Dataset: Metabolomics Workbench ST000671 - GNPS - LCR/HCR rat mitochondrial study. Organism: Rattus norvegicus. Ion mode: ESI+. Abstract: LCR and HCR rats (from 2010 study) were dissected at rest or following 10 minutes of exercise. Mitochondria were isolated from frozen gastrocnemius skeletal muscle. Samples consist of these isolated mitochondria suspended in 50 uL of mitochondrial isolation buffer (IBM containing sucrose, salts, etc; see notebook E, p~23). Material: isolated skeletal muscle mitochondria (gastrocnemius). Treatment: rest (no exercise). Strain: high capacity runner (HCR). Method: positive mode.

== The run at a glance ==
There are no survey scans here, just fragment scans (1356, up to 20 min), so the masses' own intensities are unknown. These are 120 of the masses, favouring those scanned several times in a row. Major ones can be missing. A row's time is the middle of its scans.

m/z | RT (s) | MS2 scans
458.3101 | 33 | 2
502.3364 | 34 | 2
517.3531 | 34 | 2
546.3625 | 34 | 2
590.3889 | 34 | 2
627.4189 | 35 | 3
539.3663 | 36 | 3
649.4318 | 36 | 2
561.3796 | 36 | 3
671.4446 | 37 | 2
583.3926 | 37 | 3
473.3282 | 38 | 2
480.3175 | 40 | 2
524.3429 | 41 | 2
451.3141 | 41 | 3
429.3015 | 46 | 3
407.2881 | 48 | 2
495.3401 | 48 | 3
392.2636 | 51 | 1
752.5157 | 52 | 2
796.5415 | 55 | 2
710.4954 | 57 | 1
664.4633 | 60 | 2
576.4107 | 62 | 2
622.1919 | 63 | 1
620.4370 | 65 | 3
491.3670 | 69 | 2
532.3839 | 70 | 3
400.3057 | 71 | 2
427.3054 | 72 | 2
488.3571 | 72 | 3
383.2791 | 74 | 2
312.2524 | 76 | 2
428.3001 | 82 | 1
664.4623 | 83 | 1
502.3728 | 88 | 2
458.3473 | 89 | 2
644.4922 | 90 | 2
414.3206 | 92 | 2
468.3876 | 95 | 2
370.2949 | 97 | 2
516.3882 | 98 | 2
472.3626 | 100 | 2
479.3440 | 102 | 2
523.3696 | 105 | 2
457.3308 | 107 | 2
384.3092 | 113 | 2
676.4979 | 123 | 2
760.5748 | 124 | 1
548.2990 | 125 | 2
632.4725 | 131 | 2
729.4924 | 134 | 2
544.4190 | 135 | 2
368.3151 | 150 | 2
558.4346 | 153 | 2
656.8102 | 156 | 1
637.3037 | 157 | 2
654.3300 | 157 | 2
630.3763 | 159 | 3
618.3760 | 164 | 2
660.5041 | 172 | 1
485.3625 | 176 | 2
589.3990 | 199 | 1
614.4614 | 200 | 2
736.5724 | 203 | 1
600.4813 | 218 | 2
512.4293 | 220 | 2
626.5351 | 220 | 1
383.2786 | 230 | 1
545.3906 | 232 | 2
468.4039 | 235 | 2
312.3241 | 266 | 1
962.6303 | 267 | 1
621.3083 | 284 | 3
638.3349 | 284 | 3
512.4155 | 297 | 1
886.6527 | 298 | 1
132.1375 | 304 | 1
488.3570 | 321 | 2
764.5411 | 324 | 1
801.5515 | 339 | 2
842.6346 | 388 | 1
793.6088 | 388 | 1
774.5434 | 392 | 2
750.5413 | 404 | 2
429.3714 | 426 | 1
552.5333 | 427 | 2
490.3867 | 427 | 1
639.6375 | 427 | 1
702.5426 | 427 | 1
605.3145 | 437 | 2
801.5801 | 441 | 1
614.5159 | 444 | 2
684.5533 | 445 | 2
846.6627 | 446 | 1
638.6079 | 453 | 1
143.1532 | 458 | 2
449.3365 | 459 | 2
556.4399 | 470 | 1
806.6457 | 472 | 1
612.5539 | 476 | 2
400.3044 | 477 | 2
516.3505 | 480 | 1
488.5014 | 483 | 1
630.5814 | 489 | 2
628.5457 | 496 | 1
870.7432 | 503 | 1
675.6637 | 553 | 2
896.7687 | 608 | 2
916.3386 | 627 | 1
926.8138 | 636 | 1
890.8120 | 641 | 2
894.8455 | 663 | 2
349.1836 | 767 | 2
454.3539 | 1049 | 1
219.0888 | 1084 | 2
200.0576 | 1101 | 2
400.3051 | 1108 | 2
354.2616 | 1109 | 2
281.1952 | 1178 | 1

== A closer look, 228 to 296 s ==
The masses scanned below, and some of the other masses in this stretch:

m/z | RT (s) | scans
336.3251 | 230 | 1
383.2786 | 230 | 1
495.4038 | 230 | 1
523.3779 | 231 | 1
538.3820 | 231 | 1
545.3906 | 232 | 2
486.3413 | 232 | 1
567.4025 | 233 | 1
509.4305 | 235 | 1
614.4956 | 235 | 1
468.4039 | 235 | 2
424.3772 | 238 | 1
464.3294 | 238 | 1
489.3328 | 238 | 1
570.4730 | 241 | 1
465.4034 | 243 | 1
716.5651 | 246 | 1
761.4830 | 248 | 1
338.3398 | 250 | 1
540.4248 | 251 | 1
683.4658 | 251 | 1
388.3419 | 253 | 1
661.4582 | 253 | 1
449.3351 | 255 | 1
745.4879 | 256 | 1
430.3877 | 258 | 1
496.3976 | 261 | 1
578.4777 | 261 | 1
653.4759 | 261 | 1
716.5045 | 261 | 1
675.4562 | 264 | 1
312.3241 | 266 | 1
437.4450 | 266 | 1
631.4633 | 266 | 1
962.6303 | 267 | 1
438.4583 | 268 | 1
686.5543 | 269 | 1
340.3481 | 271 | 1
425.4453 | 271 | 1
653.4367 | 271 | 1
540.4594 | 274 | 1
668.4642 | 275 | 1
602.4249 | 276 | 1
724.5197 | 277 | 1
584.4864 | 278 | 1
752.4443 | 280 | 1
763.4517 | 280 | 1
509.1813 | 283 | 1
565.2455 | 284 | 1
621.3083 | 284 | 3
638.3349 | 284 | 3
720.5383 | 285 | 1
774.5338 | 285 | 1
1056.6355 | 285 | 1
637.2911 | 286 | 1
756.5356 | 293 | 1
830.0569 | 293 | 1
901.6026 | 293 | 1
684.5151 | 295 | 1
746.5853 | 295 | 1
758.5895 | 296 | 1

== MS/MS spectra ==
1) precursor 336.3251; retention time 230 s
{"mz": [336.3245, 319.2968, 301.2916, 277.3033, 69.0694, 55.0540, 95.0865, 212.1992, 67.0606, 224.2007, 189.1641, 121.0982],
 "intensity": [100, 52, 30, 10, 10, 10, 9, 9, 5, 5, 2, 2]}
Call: Tentative composition C22H42NO+. This scan alone may not settle the call.

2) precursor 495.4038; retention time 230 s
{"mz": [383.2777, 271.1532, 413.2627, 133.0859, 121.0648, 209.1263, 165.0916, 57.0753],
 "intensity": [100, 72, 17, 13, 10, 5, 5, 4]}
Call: Tentative composition C30H55O5+.
Fragment ions: 121.0648 C8H9O+ | 165.0916 C10H13O2+ | 271.1532 C14H23O5+ | 383.2777 C22H39O5+ (loss of C8H16)

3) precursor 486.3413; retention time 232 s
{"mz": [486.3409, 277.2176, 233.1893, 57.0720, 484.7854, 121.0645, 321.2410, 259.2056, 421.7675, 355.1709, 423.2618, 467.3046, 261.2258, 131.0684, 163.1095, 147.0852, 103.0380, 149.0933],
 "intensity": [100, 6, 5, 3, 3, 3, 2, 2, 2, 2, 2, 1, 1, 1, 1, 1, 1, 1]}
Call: Ion formula C26H48NO7+; adduct and structure open. This scan alone may not settle the call.

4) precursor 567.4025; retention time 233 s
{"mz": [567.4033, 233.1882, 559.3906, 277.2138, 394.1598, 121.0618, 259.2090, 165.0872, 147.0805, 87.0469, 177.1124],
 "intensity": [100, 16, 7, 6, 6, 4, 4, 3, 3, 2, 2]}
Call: Tentative composition C36H55O5+. This scan alone may not settle the call.

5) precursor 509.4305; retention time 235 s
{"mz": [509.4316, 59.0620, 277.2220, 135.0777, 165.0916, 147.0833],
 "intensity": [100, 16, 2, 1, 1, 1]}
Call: Tentative composition C30H57N2O4+. This ion alone may not settle the call.

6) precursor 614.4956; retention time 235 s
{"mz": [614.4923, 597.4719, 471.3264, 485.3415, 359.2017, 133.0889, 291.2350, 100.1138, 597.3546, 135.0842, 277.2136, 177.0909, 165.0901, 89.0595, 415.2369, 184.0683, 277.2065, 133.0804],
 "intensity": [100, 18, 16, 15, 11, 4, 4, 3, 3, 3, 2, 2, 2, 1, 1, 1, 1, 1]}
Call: Small ions: 89.0595 C4H9O2+. Ranked ion formulas (unconfirmed): C33H69NNaO7+ 0.32.

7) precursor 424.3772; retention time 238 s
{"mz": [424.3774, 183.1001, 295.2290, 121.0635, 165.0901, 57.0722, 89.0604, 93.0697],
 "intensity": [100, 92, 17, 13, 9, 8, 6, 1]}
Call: Tentative composition C26H50NO3+.
Fragment ions: 121.0635 C8H9O+ | 165.0901 C10H13O2+ | 183.1001 C10H15O3+ | 424.3774 C26H50NO3+ (precursor)

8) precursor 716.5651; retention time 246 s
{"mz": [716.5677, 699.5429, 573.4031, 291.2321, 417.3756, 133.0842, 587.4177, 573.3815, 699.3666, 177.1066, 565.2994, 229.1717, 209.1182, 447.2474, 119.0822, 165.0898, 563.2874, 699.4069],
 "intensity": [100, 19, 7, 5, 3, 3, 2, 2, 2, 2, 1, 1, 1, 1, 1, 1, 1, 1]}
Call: Tentative composition C40H78NO9+. This spectrum alone may not be enough to confirm it.

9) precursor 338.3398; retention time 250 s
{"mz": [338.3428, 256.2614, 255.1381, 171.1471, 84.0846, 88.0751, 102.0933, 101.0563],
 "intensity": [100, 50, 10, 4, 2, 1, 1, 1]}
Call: Tentative composition C22H44NO+. This scan alone may not settle the call.
Fragment ions: 256.2614 C16H34NO+ (loss of C6H10) | 338.3428 C22H44NO+ (precursor)
Ranked candidates for C22H43NO [M+H]+: N-cyclohexylhexadecanamide, CCCCCCCCCCCCCCCC(=O)NC1CCCCC1 (18%) | something else (82%)

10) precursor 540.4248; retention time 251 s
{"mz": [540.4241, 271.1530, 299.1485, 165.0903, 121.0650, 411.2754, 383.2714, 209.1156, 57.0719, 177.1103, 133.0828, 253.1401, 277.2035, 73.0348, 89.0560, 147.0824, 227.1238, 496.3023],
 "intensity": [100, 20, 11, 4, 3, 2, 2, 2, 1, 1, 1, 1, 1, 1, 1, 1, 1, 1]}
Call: Ranked ion formulas (unconfirmed): C31H58NO6+ 0.78. Under C31H58NO6+: assigned ions: 411.2754 C23H39O6+, 299.1485 C15H23O6+, 271.1530 C14H23O5+, 209.1156 C12H17O3+, 165.0903 C10H13O2+, 121.0650 C8H9O+.

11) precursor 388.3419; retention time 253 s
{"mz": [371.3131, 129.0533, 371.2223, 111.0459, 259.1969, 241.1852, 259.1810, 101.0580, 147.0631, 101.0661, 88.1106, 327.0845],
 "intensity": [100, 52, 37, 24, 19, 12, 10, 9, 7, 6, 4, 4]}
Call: Tentative composition C22H46NO4+. This spectrum alone may not be enough to confirm it.
Fragment ions: 129.0533 C6H9O3+ | 371.3131 C22H43O4+ (loss of NH3)
Ranked candidates for C22H42O4 [M+NH4]+: Dioctyl adipate, CCCCCCCCOC(=O)CCCCC(=O)OCCCCCCCC (23%) | Di(2-ethylhexyl) adipate, CCCCC(CC)COC(=O)CCCCC(=O)OCC(CC)CCCC (5%) | something else (72%)

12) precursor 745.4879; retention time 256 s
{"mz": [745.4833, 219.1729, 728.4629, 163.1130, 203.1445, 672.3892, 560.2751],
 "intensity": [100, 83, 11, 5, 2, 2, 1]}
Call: Tentatively CC(C)(C)c1cc(Cn2c(=O)n(Cc3cc(C(C)(C)C)c(O)c(C(C)(C)C)c3)c(=O)n(Cc3cc(C(C)(C)C)c(O)c(C(C)(C)C)c3)c2=O)ccc1O (C44H61N3O6, [M+NH4]+).
Fragment ions: 219.1729 C15H23O+ | 728.4629 C44H62N3O6+ (loss of NH3) | 745.4833 C44H65N4O6+ (precursor)
Ranked candidates for C44H61N3O6 [M+NH4]+: CC(C)(C)c1cc(Cn2c(=O)n(Cc3cc(C(C)(C)C)c(O)c(C(C)(C)C)c3)c(=O)n(Cc3cc(C(C)(C)C)c(O)c(C(C)(C)C)c3)c2=O)ccc1O (67%) | something else (33%)

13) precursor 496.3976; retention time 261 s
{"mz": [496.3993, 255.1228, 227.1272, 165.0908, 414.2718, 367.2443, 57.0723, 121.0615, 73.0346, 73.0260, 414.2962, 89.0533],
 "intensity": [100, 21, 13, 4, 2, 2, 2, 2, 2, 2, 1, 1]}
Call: Ranked ion formulas (unconfirmed): C29H54NO5+ 0.51. Under C29H54NO5+: assigned ions: 255.1228 C13H19O5+, 227.1272 C12H19O4+, 165.0908 C10H13O2+.

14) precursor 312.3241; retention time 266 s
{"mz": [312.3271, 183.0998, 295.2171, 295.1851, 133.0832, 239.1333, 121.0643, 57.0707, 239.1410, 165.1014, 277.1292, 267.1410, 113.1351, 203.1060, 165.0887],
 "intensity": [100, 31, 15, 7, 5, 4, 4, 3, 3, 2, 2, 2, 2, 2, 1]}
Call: Tentative composition C20H42NO+. This spectrum alone may not be enough to confirm it.

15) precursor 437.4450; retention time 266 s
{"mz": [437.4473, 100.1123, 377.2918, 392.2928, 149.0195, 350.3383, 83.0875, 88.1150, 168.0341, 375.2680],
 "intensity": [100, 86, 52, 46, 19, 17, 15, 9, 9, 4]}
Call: Tentative composition C28H57N2O+. This scan alone may not settle the call.

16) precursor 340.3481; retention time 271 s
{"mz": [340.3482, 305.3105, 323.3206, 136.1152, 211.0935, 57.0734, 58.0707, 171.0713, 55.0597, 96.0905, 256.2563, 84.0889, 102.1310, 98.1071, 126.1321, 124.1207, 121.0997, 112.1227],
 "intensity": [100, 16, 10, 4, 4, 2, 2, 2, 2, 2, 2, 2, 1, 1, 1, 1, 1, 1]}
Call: Neutral losses: NH3 to 323.3206, H2O + NH3 to 305.3105.

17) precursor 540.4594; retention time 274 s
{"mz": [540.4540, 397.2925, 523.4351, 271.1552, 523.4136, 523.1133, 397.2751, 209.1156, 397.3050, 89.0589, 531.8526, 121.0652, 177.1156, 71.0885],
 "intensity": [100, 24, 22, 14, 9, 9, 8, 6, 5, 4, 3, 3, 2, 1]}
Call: Ranked ion formulas (unconfirmed): C32H62NO5+ 0.73. Top candidate: [M+NH4]+ of C32H58O5. Under C32H62NO5+: fragments: 523.4351 C32H59O5+, 397.2925 C23H41O5+, 209.1156 C12H17O3+, 121.0652 C8H9O+.

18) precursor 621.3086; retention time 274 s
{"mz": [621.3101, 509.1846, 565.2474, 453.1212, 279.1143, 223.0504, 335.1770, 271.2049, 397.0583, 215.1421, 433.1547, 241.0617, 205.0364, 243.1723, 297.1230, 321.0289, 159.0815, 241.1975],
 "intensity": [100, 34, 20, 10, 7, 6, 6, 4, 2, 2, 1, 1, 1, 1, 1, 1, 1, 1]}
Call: Likely formula C33H50O7P2 ([M+H]+, ion C33H51O7P2+). Likely class: Benzene and substituted derivatives.
Fragment ions: 215.1421 C15H19O+ | 223.0504 C11H12O3P+ | 271.2049 C19H27O+ | 279.1143 C15H20O3P+ | 397.0583 C17H19O7P2+ | 433.1547 C19H31O7P2+ (loss of C14H20) | 453.1212 C21H27O7P2+ (loss of C12H24) | 509.1846 C25H35O7P2+ (loss of C8H16) | 565.2474 C29H43O7P2+ (loss of C4H8) | 621.3101 C33H51O7P2+ (precursor)

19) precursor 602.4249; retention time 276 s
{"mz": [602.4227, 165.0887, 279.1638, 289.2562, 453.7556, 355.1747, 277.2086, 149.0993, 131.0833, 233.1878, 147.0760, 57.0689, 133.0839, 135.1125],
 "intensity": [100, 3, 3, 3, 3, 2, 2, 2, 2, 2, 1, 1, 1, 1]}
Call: Small ions: 147.0760 C5H11N2O3+, 135.1125 C5H15N2O2+, 57.0689 C4H9+.

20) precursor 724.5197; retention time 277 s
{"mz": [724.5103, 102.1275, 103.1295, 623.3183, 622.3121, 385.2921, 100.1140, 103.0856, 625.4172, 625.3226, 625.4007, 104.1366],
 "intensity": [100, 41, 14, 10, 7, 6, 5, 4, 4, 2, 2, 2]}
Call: Small ions: 103.0856 C4H11N2O+, 102.1275 C6H16N+.

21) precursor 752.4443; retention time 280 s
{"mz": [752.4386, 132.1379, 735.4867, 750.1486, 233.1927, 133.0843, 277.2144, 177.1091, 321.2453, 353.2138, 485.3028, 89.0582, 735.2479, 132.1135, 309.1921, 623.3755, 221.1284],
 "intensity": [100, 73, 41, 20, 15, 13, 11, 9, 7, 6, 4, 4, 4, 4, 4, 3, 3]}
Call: Small ions: 132.1379 C7H18NO+, 132.1135 C5H14N3O+.

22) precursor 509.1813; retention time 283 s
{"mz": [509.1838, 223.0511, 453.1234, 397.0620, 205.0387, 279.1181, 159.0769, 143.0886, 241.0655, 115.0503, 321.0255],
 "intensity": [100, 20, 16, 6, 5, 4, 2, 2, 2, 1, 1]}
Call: Reads as metal adduct ion.

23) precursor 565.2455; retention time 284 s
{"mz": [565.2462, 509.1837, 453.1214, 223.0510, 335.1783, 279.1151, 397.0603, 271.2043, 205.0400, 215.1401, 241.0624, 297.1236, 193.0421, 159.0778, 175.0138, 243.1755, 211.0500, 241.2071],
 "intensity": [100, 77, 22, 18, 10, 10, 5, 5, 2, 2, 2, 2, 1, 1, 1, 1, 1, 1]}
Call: Tentative composition C29H43O7P2+.
Fragment ions: 223.0510 C11H12O3P+ | 271.2043 C19H27O+ | 335.1783 C26H23+ | 397.0603 C17H19O7P2+ (loss of C12H24) | 453.1214 C21H27O7P2+ (loss of C8H16) | 509.1837 C25H35O7P2+ (loss of C4H8) | 565.2462 C29H43O7P2+ (precursor)

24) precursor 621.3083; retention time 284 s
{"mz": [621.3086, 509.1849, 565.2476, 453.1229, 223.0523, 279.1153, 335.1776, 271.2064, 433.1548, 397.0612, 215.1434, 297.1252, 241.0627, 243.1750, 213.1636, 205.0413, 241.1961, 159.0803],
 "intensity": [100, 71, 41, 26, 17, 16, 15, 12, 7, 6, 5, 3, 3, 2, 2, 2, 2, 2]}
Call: Likely formula C33H50O7P2 ([M+H]+, ion C33H51O7P2+).
Fragment ions: 215.1434 C15H19O+ | 223.0523 C11H12O3P+ | 271.2064 C19H27O+ | 397.0612 C17H19O7P2+ | 433.1548 C19H31O7P2+ (loss of C14H20) | 453.1229 C21H27O7P2+ (loss of C12H24) | 509.1849 C25H35O7P2+ (loss of C8H16) | 565.2476 C29H43O7P2+ (loss of C4H8) | 621.3086 C33H51O7P2+ (precursor)

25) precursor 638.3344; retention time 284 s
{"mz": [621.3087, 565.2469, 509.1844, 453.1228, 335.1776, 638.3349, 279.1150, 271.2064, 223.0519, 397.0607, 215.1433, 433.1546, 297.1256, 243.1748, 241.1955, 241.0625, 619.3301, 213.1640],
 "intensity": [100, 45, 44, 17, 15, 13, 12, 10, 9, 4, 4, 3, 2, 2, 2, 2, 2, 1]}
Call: Elutes with scan 18, and together they fit one molecule, C33H50O7P2, as [M+H]+ there and [M+NH4]+ here. So this ion is probably C33H54NO7P2+.
Fragment ions: 223.0519 C11H12O3P+ | 271.2064 C19H27O+ | 397.0607 C17H19O7P2+ | 453.1228 C21H27O7P2+ (loss of C12H27N) | 509.1844 C25H35O7P2+ (loss of C8H19N) | 565.2469 C29H43O7P2+ (loss of C4H11N) | 621.3087 C33H51O7P2+ (loss of NH3) | 638.3349 C33H54NO7P2+ (precursor)
Ranked candidates for C33H50O7P2 [M+NH4]+: CC(C)(C)c1ccc(OP2OCC3(CO2)COP(=O)(Oc2ccc(C(C)(C)C)cc2C(C)(C)C)OC3)c(C(C)(C)C)c1 (39%) | something else (61%)

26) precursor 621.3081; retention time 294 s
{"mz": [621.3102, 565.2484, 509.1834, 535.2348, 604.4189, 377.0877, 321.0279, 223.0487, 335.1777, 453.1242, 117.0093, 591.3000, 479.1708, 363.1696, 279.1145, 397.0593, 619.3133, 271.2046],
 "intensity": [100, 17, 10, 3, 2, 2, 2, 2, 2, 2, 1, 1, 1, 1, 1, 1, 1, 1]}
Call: Likely formula C33H50O7P2 ([M+H]+, ion C33H51O7P2+). This scan alone may not settle the call.
Fragment ions: 223.0487 C4H17O6P2+ | 271.2046 C19H27O+ | 279.1145 C15H20O3P+ | 321.0279 C11H15O7P2+ | 397.0593 C17H19O7P2+ | 479.1708 C24H33O6P2+ (loss of C9H18O) | 509.1834 C25H35O7P2+ (loss of C8H16) | 535.2348 C28H41O6P2+ (loss of C5H10O) | 565.2484 C29H43O7P2+ (loss of C4H8) | 591.3000 C32H49O6P2+ (loss of CH2O) | 621.3102 C33H51O7P2+ (precursor)
Ranked candidates for C33H50O7P2 [M+H]+: CC(C)(C)c1ccc(OP2OCC3(CO2)COP(=O)(Oc2ccc(C(C)(C)C)cc2C(C)(C)C)OC3)c(C(C)(C)C)c1 (29%) | CC(C)(C)c1ccc(OP2(=O)OCC3(CO2)COP(=O)(c2ccc(C(C)(C)C)cc2C(C)(C)C)OC3)c(C(C)(C)C)c1 (in silico) (3%) | something else (68%)

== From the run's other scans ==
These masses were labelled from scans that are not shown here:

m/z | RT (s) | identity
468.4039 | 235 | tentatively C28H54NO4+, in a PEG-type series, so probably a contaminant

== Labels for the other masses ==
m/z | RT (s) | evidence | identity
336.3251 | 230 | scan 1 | tentatively C22H42NO+
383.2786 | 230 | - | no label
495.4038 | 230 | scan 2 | tentatively C30H55O5+
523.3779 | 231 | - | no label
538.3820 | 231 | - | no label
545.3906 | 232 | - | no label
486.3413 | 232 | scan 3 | probably C26H48NO7+, in a PEG-type series, so probably a contaminant
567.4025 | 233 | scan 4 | tentatively C36H55O5+
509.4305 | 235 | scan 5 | tentatively C30H57N2O4+
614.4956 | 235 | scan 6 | no label
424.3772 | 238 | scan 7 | tentatively C26H50NO3+, in a PEG-type series, so probably a contaminant
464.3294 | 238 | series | probably a PEG-type polymer or detergent, one of a series with steps of C2H4O
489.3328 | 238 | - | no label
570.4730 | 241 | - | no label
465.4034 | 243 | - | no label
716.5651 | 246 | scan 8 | tentatively C40H78NO9+
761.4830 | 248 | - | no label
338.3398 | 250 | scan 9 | tentatively C22H44NO+
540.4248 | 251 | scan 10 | no label
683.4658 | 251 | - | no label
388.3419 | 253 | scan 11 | tentatively C22H46NO4+
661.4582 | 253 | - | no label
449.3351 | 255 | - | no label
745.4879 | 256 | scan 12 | tentatively CC(C)(C)c1cc(Cn2c(=O)n(Cc3cc(C(C)(C)C)c(O)c(C(C)(C)C)c3)c(=O)n(Cc3cc(C(C)(C)C)c(O)c(C(C)(C)C)c3)c2=O)ccc1O, C44H61N3O6 [M+NH4]+, usually a lab contaminant
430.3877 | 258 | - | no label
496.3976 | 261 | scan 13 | no label
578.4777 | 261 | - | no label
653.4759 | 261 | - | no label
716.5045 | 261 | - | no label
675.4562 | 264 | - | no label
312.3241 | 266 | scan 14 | tentatively C20H42NO+
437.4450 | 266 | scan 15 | tentatively C28H57N2O+
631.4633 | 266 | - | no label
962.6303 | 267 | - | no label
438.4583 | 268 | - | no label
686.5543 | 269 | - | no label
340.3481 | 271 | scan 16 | no label
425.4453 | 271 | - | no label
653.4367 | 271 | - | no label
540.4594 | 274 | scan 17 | no label
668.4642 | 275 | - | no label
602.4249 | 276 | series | probably a PEG-type polymer or detergent, one of a series with steps of C2H4O
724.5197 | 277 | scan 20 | no label
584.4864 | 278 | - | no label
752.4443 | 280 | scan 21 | no label
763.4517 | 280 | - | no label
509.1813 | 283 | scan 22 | probably a metal adduct ion
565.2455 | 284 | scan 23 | tentatively C29H43O7P2+
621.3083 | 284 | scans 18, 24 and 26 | probably C33H50O7P2 [M+H]+
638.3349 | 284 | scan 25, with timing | probably [M+NH4]+ of the molecule that gives 621.3083 (C33H50O7P2)
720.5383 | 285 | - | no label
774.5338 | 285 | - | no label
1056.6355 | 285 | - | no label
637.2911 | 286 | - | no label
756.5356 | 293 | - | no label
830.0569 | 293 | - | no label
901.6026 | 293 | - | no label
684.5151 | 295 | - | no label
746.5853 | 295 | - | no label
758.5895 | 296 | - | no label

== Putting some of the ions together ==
- At 284 s, 2 masses probably come from one molecule, C33H50O7P2: 621.3083 [M+H]+ and 638.3349 [M+NH4]+.